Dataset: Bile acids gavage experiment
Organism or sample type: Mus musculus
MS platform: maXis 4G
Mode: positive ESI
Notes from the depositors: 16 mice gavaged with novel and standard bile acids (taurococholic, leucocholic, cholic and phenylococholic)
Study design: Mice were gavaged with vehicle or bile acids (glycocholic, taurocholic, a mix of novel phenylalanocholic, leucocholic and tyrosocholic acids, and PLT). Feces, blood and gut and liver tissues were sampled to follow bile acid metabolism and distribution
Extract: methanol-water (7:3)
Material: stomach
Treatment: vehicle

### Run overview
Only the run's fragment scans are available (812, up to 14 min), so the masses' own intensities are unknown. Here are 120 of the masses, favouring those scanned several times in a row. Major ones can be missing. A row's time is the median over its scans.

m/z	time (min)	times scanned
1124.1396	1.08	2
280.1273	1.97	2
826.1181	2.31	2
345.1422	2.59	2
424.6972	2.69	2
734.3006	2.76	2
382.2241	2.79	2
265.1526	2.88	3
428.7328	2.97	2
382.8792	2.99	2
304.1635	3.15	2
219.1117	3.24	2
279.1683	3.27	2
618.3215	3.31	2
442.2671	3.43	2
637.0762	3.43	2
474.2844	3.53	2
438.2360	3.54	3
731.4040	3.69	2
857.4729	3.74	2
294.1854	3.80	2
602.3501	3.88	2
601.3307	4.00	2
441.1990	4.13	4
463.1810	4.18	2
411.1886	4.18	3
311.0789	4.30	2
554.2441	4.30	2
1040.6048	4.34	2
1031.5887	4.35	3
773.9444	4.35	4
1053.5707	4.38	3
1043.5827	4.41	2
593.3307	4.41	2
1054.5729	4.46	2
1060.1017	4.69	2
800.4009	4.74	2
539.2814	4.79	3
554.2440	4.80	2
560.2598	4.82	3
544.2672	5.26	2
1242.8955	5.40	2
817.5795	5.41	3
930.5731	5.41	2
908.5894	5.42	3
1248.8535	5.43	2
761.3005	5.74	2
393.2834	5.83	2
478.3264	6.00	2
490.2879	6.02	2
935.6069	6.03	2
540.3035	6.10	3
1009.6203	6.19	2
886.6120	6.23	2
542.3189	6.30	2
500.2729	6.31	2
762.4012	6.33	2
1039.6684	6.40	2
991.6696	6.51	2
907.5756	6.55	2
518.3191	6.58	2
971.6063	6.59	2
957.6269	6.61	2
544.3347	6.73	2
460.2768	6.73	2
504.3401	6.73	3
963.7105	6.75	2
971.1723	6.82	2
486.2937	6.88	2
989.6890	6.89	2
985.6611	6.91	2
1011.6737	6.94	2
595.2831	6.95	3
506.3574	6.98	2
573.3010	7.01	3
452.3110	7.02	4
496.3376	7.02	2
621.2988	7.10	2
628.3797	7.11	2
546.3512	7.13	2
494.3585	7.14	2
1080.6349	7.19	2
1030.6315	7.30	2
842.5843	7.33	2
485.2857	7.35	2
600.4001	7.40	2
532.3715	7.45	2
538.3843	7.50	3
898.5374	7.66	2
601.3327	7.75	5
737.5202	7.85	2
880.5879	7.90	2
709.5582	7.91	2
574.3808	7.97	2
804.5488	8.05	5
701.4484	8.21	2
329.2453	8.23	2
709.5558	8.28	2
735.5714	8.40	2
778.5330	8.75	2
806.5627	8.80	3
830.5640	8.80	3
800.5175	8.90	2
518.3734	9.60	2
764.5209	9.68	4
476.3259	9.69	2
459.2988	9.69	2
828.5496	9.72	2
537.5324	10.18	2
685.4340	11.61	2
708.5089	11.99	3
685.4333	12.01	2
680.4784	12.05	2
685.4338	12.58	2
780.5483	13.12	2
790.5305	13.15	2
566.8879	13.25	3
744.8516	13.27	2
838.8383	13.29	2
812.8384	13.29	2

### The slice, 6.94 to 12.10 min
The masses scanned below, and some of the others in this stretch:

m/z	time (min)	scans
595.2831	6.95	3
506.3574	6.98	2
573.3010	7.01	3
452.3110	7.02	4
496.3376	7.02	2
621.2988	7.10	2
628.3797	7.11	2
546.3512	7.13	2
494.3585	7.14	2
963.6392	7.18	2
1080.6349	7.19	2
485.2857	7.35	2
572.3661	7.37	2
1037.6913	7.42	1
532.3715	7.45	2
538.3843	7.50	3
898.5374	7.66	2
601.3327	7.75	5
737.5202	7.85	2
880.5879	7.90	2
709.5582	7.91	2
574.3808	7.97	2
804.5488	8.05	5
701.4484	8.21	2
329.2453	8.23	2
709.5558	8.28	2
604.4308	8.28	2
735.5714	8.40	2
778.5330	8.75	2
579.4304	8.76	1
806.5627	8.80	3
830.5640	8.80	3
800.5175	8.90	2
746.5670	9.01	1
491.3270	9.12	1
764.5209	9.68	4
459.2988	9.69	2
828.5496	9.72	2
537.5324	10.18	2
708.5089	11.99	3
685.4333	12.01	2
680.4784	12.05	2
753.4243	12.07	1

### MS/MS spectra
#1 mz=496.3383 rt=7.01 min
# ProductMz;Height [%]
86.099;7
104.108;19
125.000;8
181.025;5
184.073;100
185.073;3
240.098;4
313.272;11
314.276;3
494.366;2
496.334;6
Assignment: Level 3: LPC 16:0 | C24H50NO7P | [M+H]+.

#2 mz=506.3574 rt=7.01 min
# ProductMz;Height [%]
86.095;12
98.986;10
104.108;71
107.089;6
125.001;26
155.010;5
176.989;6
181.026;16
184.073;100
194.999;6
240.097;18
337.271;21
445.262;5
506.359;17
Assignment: Lipid LPC O-18:2 (C26H52NO6P, [M+H]+); chains and positions are not fixed. Estimated probability 0.90.

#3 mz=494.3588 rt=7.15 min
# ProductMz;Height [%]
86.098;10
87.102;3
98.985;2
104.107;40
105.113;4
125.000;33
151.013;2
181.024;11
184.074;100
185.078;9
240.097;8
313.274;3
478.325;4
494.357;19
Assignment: Likely formula C25H52NO6P ([M+H]+, ion C25H53NO6P+). Estimated probability 0.98. Class: Glycerophospholipids.

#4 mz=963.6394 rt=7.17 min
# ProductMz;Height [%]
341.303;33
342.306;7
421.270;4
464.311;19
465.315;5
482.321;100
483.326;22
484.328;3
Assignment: Ion formula C46H97N2O14P2+; adduct and structure open. Estimated probability 0.95. Class: Glycerophospholipids.

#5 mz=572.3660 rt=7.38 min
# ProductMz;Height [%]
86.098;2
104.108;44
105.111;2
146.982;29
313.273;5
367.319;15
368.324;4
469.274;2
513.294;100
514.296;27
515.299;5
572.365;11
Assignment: Likely formula C28H56NO7P ([M+Na]+, ion C28H56NNaO7P+). Estimated probability 0.99. Class: Glycerophospholipids.

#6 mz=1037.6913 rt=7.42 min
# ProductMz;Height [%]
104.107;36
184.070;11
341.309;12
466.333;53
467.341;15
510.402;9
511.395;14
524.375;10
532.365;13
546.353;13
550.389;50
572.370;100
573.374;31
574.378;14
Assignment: Fragments with one fitting formula: 104.107 C5H14NO+. Possible markers: 104.107 (choline). No confident formula. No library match.

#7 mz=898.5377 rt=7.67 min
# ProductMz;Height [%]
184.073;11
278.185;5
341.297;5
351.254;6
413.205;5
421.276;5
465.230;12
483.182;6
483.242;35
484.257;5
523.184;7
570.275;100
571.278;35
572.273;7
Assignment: Ion formula probably C45H82NNaO13P+. This ion alone may not settle the call.

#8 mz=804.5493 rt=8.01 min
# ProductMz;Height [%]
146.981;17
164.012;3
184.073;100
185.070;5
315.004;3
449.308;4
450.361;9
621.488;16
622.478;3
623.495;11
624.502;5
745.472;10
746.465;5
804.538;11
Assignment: Ion formula C46H79NO8P+; adduct and structure open. Estimated probability 0.94. Class: Glycerophospholipids.

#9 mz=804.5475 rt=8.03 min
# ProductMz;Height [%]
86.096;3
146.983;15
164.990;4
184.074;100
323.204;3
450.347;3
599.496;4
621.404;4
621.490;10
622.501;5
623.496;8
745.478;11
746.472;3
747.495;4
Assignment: Lipid PC 38:7 (C46H78NO8P, [M+H]+); chains and positions are not fixed. Estimated probability 0.91.

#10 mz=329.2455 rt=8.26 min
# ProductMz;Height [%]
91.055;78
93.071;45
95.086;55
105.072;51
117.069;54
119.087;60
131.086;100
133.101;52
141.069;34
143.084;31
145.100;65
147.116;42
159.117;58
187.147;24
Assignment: Ion formula C22H33O2+; adduct and structure open. Estimated probability 1.00.

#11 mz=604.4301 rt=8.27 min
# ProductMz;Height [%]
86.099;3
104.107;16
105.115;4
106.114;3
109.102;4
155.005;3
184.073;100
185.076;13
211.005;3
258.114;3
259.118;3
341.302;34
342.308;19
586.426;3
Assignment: [M+H]+ of LPC 24:2, C32H62NO7P (rule-based lipid annotation).

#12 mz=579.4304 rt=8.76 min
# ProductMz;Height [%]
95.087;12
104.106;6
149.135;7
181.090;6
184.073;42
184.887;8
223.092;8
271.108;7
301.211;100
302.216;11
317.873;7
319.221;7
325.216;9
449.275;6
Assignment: No confident formula. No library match.

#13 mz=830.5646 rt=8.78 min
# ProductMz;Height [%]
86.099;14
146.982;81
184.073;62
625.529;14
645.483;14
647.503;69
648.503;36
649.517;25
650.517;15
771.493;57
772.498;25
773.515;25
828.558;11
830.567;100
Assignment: Lipid PC 38:5 (C46H82NO8P, [M+Na]+); chains and positions are not fixed. Estimated probability 0.92.

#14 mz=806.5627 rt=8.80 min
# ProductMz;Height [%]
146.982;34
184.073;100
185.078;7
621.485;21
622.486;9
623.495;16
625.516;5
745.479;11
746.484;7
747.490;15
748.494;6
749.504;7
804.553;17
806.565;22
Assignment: Likely formula C46H80NO8P ([M+H]+, ion C46H81NO8P+). Estimated probability 0.92. Class: Glycerophospholipids.

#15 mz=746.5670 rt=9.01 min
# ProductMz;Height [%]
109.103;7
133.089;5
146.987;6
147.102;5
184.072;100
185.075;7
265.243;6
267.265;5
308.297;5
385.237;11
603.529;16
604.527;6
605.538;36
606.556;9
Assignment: Ion formula probably C41H81NO8P+.

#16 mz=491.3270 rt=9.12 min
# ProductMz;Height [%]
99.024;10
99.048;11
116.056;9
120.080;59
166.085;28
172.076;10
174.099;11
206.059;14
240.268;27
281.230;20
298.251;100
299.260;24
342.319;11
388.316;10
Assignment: Likely formula C28H46N2O3S ([M+H]+, ion C28H47N2O3S+). Estimated probability 0.87. Class: Carboxylic acids and derivatives. This scan alone may not settle the call.
Structure candidates for C28H46N2O3S [M+H]+, most likely first:
- CCCCCCCCCCCCCCCC1NC(C(=O)NC(Cc2ccccc2)C(=O)O)CS1 (in silico), p=0.16
- not listed, p=0.84

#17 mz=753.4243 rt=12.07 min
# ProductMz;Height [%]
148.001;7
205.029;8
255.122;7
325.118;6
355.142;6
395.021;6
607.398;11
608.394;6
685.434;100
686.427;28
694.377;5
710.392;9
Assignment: Ranked ion formulas (unconfirmed): C40H62N2NaO10+ 0.12. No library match.

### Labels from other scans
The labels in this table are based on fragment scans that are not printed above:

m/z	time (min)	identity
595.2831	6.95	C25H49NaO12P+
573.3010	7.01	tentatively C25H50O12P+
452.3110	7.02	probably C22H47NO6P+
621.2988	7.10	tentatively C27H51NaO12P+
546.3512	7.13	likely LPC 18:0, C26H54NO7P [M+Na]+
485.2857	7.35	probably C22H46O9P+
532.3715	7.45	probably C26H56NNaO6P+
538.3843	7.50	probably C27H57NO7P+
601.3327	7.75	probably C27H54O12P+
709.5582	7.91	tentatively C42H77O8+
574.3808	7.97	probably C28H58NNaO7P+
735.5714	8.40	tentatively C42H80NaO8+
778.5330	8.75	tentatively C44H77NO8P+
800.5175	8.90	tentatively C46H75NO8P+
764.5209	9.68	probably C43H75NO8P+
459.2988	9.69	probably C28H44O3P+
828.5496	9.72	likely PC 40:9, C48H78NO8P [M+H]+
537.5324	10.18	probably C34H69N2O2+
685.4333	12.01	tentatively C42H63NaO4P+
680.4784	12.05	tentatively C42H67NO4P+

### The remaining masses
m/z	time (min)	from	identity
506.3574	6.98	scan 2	LPC O-18:2, C26H52NO6P [M+H]+
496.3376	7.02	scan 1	LPC 16:0, C24H50NO7P [M+H]+
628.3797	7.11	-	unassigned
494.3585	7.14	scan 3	probably C25H52NO6P [M+H]+
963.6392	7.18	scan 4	C46H97N2O14P2+
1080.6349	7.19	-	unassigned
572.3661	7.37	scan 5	probably C28H56NO7P [M+Na]+
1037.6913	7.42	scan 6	unassigned
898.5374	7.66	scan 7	tentatively C45H82NNaO13P+
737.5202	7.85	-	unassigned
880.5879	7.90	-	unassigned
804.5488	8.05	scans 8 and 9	PC 38:7, C46H78NO8P [M+H]+
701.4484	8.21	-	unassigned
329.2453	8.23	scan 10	C22H33O2+
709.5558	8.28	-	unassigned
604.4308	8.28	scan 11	LPC 24:2, C32H62NO7P [M+H]+
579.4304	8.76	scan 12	unassigned
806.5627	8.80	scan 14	probably C46H80NO8P [M+H]+
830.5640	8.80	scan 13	PC 38:5, C46H82NO8P [M+Na]+
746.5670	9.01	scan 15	tentatively C41H81NO8P+
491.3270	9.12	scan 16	probably C28H46N2O3S [M+H]+
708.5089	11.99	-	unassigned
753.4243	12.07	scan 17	unassigned